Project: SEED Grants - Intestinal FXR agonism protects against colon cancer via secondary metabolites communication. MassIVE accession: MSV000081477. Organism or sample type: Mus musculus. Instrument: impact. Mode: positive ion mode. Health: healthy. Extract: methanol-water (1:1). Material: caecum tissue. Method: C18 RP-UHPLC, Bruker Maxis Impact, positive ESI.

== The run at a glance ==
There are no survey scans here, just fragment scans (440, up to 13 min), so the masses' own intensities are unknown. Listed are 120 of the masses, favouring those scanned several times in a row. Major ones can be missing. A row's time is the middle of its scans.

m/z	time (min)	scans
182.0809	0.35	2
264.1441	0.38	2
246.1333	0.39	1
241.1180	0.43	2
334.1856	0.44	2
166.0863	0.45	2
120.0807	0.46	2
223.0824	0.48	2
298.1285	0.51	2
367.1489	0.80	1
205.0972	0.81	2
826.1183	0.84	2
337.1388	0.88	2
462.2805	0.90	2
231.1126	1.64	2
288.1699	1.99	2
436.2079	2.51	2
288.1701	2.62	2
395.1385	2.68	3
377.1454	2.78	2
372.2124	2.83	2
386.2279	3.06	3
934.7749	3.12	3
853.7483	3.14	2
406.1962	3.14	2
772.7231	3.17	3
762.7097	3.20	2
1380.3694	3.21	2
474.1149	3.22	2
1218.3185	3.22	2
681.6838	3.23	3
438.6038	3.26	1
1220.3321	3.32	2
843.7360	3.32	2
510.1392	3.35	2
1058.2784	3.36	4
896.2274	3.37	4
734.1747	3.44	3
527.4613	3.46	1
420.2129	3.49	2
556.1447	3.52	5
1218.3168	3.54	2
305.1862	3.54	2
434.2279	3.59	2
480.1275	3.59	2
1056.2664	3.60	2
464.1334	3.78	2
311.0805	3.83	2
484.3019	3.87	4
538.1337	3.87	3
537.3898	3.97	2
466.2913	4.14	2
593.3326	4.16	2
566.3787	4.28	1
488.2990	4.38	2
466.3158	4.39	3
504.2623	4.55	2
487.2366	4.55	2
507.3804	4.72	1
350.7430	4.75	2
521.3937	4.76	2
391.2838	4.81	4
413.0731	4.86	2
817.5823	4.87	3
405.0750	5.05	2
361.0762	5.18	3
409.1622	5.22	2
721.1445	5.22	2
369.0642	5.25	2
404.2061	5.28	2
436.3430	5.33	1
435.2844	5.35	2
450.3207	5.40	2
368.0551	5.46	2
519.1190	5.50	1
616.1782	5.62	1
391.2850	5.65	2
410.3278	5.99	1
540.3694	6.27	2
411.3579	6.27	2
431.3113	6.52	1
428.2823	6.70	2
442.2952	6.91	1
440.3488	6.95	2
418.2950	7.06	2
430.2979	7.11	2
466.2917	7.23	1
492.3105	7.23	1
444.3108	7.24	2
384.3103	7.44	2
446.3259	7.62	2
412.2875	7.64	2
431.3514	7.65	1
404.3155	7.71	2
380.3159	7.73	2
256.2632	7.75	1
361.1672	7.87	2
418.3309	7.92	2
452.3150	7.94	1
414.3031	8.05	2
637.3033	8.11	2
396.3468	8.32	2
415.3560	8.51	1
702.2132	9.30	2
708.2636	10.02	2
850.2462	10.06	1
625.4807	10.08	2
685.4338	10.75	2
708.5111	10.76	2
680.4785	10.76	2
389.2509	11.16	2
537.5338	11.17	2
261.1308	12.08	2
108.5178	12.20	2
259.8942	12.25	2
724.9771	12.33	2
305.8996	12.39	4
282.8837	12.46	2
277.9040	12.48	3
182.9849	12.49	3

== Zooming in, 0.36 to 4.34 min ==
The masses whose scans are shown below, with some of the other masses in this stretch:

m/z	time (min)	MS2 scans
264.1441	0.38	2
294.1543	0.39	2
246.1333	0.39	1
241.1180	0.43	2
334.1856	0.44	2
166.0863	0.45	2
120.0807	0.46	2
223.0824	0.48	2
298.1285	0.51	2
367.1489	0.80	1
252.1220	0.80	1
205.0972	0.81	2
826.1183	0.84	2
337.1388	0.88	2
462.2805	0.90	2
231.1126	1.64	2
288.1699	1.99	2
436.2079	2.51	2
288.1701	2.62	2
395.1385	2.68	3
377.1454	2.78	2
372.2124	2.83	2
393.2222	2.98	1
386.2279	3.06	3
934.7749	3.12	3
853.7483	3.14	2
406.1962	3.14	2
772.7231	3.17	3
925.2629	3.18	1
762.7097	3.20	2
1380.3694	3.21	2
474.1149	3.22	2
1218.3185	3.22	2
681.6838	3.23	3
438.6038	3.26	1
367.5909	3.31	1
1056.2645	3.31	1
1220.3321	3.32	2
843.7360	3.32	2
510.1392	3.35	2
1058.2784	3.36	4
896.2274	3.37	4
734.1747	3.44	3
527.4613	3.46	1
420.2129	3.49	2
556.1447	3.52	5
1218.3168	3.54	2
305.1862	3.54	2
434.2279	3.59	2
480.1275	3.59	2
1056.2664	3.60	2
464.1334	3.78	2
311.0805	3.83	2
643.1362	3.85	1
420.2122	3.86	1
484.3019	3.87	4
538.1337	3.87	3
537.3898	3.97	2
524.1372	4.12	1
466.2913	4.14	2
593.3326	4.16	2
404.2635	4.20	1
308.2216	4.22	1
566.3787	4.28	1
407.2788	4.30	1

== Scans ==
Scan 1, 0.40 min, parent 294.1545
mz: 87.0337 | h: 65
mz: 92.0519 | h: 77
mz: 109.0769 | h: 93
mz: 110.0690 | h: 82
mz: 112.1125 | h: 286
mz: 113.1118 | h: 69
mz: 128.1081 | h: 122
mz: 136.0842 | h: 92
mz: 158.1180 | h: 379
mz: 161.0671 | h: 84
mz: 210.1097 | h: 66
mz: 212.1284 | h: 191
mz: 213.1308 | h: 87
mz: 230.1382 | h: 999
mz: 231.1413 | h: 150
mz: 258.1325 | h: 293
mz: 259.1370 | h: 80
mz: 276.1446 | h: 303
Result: Ion C12H24NO7+, likely [M+H]+ of C12H23NO7; structure open.
Annotated peaks:
- 112.1125 C7H14N+
- 158.1180 C8H16NO2+
- 212.1284 C11H18NO3+
- 230.1382 C11H20NO4+ loss of CH2O2 + H2O
- 258.1325 C12H20NO5+ loss of 2 H2O
- 276.1446 C12H22NO6+ loss of H2O

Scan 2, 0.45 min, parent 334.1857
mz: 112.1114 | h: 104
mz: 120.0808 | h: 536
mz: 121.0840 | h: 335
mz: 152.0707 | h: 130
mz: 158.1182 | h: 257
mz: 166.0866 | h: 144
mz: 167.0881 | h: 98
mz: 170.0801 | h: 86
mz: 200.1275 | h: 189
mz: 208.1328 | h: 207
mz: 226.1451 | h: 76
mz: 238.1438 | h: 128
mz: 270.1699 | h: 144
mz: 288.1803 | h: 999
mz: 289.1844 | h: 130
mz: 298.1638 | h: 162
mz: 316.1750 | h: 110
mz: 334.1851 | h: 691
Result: Ion C15H28NO7+, likely [M+H]+ of C15H27NO7; structure open. A better scan would help confirm this.
Annotated peaks:
- 112.1114 C7H14N+
- 120.0808 C8H10N+
- 152.0707 C8H10NO2+
- 158.1182 C8H16NO2+
- 166.0866 C9H12NO2+
- 170.0801 C8H12NO3+
- 200.1275 C10H18NO3+
- 208.1328 C12H18NO2+
- 238.1438 C13H20NO3+
- 270.1699 C14H24NO4+ loss of CH2O2 + H2O
- 288.1803 C14H26NO5+ loss of CH2O2
- 298.1638 C15H24NO5+ loss of 2 H2O
- 316.1750 C15H26NO6+ loss of H2O
- 334.1851 C15H28NO7+ precursor

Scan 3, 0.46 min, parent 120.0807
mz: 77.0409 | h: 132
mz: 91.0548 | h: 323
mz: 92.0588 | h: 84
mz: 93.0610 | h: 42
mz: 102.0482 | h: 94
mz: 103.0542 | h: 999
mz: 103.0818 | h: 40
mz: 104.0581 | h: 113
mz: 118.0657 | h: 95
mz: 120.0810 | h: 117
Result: Ion formula C8H10N+; adduct and structure open. A better scan would help confirm this.
Annotated peaks:
- 91.0548 C7H7+ loss of CH3N
- 103.0542 C8H7+ loss of NH3
- 120.0810 C8H10N+ precursor

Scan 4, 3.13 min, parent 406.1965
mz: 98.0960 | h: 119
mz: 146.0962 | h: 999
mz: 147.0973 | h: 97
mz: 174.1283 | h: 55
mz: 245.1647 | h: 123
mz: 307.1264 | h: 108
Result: Best ion formula, uncertain: C20H28N3O6+.
Annotated peaks:
- 98.0960 C6H12N+
- 146.0962 C10H12N+
- 174.1283 C12H16N+
- 245.1647 C15H21N2O+

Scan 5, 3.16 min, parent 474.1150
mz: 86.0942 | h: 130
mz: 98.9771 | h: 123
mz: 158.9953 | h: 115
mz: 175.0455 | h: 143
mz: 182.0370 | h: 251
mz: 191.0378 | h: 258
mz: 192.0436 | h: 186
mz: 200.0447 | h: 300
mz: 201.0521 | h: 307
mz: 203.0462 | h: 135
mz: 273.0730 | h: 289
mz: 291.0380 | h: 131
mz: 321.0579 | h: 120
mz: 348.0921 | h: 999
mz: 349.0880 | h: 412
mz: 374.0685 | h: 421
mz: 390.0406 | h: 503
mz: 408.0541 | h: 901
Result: No confident formula. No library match.

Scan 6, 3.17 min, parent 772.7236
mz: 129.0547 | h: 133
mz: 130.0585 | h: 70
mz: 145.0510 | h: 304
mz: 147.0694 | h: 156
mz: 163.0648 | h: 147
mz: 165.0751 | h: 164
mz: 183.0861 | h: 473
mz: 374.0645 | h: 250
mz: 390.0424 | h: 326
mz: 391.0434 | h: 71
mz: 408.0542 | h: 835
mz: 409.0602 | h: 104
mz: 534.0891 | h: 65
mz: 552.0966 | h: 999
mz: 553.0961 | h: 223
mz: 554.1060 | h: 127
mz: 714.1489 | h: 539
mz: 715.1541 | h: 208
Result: Small ions: 145.0510 C7H5N4+, 129.0547 C6H9O3+. No confident formula. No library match.

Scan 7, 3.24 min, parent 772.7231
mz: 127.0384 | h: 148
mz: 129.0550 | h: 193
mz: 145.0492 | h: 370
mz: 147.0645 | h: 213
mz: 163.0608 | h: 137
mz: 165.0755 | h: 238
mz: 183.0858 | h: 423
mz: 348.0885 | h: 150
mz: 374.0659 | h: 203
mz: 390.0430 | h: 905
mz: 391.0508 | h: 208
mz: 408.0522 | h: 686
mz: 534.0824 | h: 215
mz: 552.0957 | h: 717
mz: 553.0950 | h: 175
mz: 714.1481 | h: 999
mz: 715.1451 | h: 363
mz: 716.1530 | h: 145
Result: Small ions: 165.0755 C6H13O5+, 145.0492 C6H9O4+, 129.0550 C6H9O3+, 127.0384 C6H7O3+. No confident formula. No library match.

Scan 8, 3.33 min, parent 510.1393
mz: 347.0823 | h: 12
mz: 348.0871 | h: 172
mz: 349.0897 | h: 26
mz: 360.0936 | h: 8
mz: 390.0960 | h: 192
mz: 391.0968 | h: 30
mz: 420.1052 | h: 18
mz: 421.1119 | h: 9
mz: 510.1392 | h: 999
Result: Ion C26H24NO10+, likely [M+H]+ of C26H23NO10; structure open.
Annotated peaks:
- 348.0871 C20H14NO5+
- 390.0960 C22H16NO6+
- 421.1119 C20H21O10+ loss of C6H3N
- 510.1392 C26H24NO10+ precursor
Structure candidates for C26H23NO10 [M+H]+, most likely first:
- O=C1OC2(c3ccc(O)cc3Oc3cc(O)ccc32)c2ccc(NC3OC(CO)C(O)C(O)C3O)cc21 (in silico): 18%
- none of these: 82%

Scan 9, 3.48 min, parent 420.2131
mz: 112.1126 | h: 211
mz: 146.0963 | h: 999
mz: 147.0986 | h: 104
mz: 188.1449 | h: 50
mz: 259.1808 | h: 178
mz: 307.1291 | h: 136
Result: Best ion formula, uncertain: C21H30N3O6+.
Annotated peaks:
- 112.1126 C7H14N+
- 146.0963 C10H12N+
- 259.1808 C16H23N2O+
- 307.1291 C15H19N2O5+

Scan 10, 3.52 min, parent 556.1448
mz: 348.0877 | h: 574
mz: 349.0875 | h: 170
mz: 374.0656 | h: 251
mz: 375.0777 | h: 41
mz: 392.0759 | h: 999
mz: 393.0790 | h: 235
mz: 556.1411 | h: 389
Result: Tentative formulas, best first: C19H30N3O14S+, score 0.11. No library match.

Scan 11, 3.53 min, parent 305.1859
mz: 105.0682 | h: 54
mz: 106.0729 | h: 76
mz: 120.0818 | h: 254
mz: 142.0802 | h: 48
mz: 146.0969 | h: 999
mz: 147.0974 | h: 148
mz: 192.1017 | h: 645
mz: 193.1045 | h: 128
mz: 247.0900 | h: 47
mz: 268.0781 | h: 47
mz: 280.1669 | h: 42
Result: Ion C17H25N2O3+, likely [M+H]+ of C17H24N2O3; structure open. A better scan would help confirm this.
Annotated peaks:
- 146.0969 C10H12N+
- 192.1017 C11H14NO2+

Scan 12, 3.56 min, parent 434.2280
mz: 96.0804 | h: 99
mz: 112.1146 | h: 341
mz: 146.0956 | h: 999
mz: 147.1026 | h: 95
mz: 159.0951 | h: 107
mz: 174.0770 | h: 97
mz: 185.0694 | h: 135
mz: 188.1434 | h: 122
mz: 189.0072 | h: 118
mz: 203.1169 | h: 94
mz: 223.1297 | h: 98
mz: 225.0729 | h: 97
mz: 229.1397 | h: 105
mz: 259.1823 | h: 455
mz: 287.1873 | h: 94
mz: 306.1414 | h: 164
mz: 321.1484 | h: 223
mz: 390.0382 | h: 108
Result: Small ions: 174.0770 C8H8N5+, 96.0804 C6H10N+. No confident formula. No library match.

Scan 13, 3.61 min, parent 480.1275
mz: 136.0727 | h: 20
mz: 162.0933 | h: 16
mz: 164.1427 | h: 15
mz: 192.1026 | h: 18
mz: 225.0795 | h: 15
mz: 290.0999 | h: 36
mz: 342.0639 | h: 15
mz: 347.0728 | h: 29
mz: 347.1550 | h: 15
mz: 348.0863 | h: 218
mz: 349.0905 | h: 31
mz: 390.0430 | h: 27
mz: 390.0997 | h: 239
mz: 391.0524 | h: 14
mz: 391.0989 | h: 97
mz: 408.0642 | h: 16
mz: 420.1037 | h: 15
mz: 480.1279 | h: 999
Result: Best ion formula, uncertain: C25H22NO9+. A better scan would help confirm this.

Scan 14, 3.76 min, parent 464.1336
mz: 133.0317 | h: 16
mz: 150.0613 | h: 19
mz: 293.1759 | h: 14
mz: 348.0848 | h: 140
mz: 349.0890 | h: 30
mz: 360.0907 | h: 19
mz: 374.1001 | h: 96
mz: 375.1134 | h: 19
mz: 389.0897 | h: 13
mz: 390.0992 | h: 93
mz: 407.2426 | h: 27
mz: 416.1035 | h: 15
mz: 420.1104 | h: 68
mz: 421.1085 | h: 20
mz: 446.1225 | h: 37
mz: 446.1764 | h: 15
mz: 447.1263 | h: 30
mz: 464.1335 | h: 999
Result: Losses from the precursor: H2O to 446.1225. Tentative formulas, best first: C20H27NNaO8S+, score 0.09. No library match.

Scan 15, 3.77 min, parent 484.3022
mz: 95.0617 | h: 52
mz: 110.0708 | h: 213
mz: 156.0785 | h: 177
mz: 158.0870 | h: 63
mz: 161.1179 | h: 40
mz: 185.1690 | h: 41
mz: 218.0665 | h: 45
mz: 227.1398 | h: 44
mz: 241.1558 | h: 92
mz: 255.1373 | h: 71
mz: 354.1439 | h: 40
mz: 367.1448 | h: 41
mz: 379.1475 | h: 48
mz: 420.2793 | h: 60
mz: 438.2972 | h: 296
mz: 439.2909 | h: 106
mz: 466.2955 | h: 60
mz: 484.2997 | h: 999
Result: Losses from the precursor: CH2O2 to 438.2972. Small ions: 110.0708 C5H8N3+. Possible markers: 110.0708 (histidine immonium). No confident formula. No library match.

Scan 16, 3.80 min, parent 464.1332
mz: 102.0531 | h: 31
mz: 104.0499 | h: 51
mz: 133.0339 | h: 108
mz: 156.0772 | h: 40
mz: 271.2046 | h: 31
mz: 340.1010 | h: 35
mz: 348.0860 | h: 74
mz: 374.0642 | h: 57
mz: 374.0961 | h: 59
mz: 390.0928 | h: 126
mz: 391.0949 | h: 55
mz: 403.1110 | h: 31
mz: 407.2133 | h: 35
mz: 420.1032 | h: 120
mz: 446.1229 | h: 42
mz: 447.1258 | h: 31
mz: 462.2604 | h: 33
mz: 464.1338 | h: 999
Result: Losses from the precursor: H2O to 446.1229. Small ions: 104.0499 C7H6N+. No confident formula. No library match.

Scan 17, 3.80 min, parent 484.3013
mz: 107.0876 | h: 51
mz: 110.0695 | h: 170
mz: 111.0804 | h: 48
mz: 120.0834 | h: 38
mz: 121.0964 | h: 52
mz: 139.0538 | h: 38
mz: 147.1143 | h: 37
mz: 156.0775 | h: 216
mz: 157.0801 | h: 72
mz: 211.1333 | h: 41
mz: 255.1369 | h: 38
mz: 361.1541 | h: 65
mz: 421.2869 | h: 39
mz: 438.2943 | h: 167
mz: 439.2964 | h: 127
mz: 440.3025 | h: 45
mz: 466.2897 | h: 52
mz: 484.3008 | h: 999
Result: Losses from the precursor: H2O to 466.2897. Small ions: 111.0804 C7H11O+. No confident formula. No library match.

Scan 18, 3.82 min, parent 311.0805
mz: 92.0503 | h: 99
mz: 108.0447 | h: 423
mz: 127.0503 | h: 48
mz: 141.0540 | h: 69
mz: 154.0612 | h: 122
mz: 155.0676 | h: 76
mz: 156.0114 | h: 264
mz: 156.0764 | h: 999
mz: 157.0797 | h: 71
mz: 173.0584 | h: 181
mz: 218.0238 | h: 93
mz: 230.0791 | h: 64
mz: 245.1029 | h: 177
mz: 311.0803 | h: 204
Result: [M+H]+ of C12H14N4O4S, probably Sulfadimethoxine, COc1cc(NS(=O)(=O)c2ccc(N)cc2)nc(OC)n1. Likely class: Benzene and substituted derivatives.
Annotated peaks:
- 92.0503 C6H6N+ (piece *c1ccc(N)cc1)
- 108.0447 C6H6NO+
- 127.0503 C5H7N2O2+
- 141.0540 C7H9O3+
- 154.0612 C6H8N3O2+ (piece *Nc1cc(OC)nc(OC)n1)
- 156.0114 C6H6NO2S+ (piece *S(=O)(=O)c1ccc(N)cc1)
- 156.0764 C6H10N3O2+ (piece *Nc1cc(OC)nc(OC)n1)
- 173.0584 C9H7N3O+•
- 245.1029 C12H13N4O2+ loss of H2O2S
- 311.0803 C12H15N4O4S+ precursor
Structure candidates for C12H14N4O4S [M+H]+, most likely first:
- Sulfadimethoxine, COc1cc(NS(=O)(=O)c2ccc(N)cc2)nc(OC)n1: 79%
- sulphamoprine, COc1cc(OC)nc(NS(=O)(=O)c2ccc(N)cc2)n1: 9%
- Sulfadoxine, COc1ncnc(NS(=O)(=O)c2ccc(N)cc2)c1OC: 5%
- none of these: 7%

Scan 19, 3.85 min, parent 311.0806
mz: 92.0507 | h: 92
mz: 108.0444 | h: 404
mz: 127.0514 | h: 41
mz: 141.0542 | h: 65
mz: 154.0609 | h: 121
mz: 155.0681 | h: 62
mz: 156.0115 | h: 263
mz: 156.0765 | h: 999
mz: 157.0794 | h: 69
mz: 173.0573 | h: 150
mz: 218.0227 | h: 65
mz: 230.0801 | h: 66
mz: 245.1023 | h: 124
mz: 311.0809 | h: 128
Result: [M+H]+ of C12H14N4O4S, probably Sulfadimethoxine, COc1cc(NS(=O)(=O)c2ccc(N)cc2)nc(OC)n1. Likely class: Benzene and substituted derivatives.
Annotated peaks:
- 108.0444 C6H6NO+
- 141.0542 C7H9O3+
- 154.0609 C6H8N3O2+ (piece *Nc1cc(OC)nc(OC)n1)
- 156.0115 C6H6NO2S+ (piece *S(=O)(=O)c1ccc(N)cc1)
- 156.0765 C6H10N3O2+ (piece *Nc1cc(OC)nc(OC)n1)
- 173.0573 C9H7N3O+•
- 218.0227 C6H8N3O4S+ (piece *S(=O)(=O)Nc1cc(OC)nc(OC)n1)
- 245.1023 C12H13N4O2+ loss of H2O2S
- 311.0809 C12H15N4O4S+ precursor
Structure candidates for C12H14N4O4S [M+H]+, most likely first:
- Sulfadimethoxine, COc1cc(NS(=O)(=O)c2ccc(N)cc2)nc(OC)n1: 79%
- sulphamoprine, COc1cc(OC)nc(NS(=O)(=O)c2ccc(N)cc2)n1: 9%
- Sulfadoxine, COc1ncnc(NS(=O)(=O)c2ccc(N)cc2)c1OC: 5%
- none of these: 7%

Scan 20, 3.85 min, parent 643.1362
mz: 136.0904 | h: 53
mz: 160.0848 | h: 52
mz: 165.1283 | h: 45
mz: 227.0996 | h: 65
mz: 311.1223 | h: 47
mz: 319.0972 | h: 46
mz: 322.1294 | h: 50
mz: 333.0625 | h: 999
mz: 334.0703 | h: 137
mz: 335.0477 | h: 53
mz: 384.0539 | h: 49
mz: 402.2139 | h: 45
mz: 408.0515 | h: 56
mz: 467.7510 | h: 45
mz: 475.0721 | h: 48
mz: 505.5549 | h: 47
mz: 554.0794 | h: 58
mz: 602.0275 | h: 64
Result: Comes out with scan 18, and the two masses fit one molecule, C12H14N4O4S, as [M+H]+ there and [2M+Na]+ here. The ion is then C24H28N8NaO8S2+.
Annotated peaks:
- 136.0904 C4H14N3S+
- 160.0848 C7H11N3Na+

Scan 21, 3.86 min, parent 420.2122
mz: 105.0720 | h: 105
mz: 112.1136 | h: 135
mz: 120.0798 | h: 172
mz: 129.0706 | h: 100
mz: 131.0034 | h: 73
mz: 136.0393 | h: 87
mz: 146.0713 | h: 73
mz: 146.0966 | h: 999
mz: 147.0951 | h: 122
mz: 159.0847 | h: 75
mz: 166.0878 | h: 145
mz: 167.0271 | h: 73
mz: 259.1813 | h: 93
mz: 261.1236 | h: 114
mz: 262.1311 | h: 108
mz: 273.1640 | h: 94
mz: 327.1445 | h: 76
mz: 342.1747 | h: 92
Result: Best ion formula, uncertain: C21H30N3O6+.
Annotated peaks:
- 120.0798 C8H10N+
- 129.0706 C10H9+
- 136.0393 C7H6NO2+
- 146.0713 C8H8N3+
- 146.0966 C10H12N+
- 261.1236 C14H17N2O3+
- 262.1311 C14H18N2O3+•

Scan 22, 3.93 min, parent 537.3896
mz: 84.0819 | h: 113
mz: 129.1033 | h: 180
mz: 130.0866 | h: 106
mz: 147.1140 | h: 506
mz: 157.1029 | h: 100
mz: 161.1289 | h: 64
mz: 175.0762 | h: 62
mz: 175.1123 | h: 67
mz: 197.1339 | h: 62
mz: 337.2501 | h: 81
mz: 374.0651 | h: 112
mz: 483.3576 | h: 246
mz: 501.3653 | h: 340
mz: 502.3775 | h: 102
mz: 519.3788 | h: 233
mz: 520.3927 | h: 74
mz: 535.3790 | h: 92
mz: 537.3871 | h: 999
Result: Ion C30H53N2O6+, likely [M+H]+ of C30H52N2O6; structure open.

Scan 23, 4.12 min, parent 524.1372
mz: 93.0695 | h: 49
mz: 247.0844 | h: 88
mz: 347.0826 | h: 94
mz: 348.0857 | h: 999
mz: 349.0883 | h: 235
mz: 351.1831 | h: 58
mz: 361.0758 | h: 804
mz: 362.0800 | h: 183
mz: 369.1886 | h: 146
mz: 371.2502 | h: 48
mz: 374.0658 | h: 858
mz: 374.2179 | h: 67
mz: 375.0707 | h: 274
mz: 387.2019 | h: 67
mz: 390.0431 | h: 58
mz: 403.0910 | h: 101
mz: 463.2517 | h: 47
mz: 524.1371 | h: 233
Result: Tentative formulas, best first: C27H26NO8S+, score 0.22. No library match.

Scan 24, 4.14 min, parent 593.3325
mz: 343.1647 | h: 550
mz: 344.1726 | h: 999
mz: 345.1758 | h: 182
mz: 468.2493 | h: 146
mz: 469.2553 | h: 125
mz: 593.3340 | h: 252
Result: Ion C33H45N4O6+, likely [M+H]+ of C33H44N4O6; structure open.
Annotated peaks:
- 343.1647 C19H23N2O4+
- 344.1726 C19H24N2O4+•
- 468.2493 C26H34N3O5+
- 469.2553 C26H35N3O5+•
- 593.3340 C33H45N4O6+ precursor
Structure candidates for C33H44N4O6 [M+H]+, most likely first:
- CCC1=C(C)C(Cc2[nH]c(C=C3N=C(CC4NC(=O)C(C)C4CC)C(C)=C3CCC(=O)O)c(CCC(=O)O)c2C)NC1=O (in silico): 16%
- none of these: 84%

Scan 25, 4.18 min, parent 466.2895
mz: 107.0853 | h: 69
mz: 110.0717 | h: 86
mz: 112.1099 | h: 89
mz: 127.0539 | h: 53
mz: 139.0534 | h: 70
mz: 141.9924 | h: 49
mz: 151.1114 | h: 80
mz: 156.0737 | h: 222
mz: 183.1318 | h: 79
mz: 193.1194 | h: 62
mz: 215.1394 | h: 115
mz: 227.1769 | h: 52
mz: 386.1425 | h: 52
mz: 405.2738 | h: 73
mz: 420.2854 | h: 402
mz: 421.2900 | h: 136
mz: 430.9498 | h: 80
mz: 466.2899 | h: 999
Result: Small ions: 151.1114 C10H15O+, 127.0539 C10H7+, 107.0853 C8H11+. No confident formula. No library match.

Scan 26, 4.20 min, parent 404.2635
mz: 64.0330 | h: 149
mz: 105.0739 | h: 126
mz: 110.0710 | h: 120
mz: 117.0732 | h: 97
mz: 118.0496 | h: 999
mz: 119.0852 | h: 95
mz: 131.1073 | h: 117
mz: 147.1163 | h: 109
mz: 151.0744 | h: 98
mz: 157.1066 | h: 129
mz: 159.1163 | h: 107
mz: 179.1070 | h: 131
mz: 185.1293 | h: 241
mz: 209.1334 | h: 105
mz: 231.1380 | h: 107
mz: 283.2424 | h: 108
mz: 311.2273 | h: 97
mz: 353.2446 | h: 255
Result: Best ion formula, uncertain: C20H38NO7+.
Annotated peaks:
- 118.0496 C4H8NO3+
- 119.0852 C9H11+
- 131.1073 C7H15O2+
- 147.1163 C11H15+
- 151.0744 C9H11O2+
- 159.1163 C12H15+
- 179.1070 C11H15O2+

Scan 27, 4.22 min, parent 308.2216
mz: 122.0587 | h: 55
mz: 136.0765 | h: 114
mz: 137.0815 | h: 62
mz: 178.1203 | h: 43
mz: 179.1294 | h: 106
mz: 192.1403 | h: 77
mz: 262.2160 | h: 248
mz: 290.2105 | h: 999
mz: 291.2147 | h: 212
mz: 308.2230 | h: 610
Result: Ion formula C18H30NO3+; adduct and structure open. A better scan would help confirm this.
Annotated peaks:
- 136.0765 C8H10NO+
- 179.1294 C11H17NO+•
- 262.2160 C17H28NO+ loss of CH2O2
- 290.2105 C18H28NO2+ loss of H2O
- 308.2230 C18H30NO3+ precursor
Structure candidates for C18H29NO3 [M+H]+, most likely first:
- O=C(O)CC1(CN2CC3(CCCCC3)CC2=O)CCCCC1: 14%
- none of these: 86%

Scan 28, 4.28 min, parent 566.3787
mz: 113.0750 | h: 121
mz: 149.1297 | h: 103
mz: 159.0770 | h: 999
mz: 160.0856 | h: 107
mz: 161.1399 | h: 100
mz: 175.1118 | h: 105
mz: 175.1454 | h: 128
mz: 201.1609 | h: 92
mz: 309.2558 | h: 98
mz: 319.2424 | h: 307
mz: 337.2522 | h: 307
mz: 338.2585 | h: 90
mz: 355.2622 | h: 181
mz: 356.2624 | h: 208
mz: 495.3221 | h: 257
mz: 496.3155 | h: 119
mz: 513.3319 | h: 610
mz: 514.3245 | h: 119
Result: Ion C30H52N3O7+, likely [M+H]+ of C30H51N3O7; structure open. Likely class: Steroids and steroid derivatives.
Annotated peaks:
- 159.0770 C6H11N2O3+
- 175.1118 C12H15O+
- 355.2622 C24H35O2+
- 495.3221 C30H43N2O4+
- 496.3155 C29H42N3O4+
- 513.3319 C30H45N2O5+ loss of 2 H2O + NH3

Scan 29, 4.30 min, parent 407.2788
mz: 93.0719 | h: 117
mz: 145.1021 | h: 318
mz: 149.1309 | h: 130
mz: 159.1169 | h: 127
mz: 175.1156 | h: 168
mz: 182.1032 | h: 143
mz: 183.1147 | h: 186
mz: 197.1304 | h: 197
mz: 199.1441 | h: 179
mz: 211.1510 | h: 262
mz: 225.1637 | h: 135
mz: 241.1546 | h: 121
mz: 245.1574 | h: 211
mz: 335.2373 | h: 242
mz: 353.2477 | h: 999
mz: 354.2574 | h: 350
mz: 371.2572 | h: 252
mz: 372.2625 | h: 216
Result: Ion C24H39O5+, likely [M+H]+ of C24H38O5; structure open.

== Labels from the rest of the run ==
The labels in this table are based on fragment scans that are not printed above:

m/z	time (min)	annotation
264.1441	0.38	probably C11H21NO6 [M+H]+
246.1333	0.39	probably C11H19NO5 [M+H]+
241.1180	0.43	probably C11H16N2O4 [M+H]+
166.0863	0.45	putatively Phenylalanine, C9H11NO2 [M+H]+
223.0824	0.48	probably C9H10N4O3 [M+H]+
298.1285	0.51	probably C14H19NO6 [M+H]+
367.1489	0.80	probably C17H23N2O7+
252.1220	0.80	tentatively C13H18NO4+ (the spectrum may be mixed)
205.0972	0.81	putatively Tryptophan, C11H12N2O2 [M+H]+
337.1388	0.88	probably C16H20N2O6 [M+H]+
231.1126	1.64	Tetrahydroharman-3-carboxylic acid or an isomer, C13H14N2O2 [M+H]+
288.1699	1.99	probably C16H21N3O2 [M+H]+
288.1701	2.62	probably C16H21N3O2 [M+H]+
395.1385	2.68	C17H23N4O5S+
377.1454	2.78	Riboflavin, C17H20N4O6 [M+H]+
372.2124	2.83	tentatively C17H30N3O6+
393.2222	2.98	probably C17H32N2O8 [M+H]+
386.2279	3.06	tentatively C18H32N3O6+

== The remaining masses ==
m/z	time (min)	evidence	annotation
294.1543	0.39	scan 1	probably C12H23NO7 [M+H]+
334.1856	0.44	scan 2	probably C15H27NO7 [M+H]+
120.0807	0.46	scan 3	probably C8H10N+
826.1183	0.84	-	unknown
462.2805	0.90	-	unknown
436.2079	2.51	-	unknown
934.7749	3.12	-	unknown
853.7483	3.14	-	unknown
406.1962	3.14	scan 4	tentatively C20H28N3O6+
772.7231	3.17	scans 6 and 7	unknown
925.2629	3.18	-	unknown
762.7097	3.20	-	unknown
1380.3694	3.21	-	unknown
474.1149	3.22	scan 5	unknown
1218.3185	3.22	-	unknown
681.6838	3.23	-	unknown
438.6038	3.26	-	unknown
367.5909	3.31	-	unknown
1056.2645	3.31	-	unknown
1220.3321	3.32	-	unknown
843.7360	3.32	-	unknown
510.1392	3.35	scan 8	probably C26H23NO10 [M+H]+
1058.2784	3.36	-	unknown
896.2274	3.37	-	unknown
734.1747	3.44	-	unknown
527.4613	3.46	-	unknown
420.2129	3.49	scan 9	tentatively C21H30N3O6+
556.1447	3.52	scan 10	unknown
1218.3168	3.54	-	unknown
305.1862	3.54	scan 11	probably C17H24N2O3 [M+H]+
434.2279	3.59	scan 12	unknown
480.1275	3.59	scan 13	tentatively C25H22NO9+
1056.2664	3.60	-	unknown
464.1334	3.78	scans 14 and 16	unknown
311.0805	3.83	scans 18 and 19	likely Sulfadimethoxine, C12H14N4O4S [M+H]+, often an added standard
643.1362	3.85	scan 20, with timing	probably [2M+Na]+ of the molecule that gives 311.0805 (likely Sulfadimethoxine), often an added standard
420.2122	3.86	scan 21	tentatively C21H30N3O6+
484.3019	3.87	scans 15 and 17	unknown
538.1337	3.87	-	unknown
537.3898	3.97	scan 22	probably C30H52N2O6 [M+H]+
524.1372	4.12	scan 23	unknown
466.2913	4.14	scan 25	unknown
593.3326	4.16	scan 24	probably C33H44N4O6 [M+H]+
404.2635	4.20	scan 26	tentatively C20H38NO7+
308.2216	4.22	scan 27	probably C18H30NO3+
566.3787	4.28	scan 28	probably C30H51N3O7 [M+H]+
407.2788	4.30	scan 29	probably C24H38O5 [M+H]+

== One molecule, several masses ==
- At 3.83 min, 2 masses probably come from one molecule, likely Sulfadimethoxine (C12H14N4O4S), often an added standard: 311.0805 [M+H]+ and 643.1362 [2M+Na]+.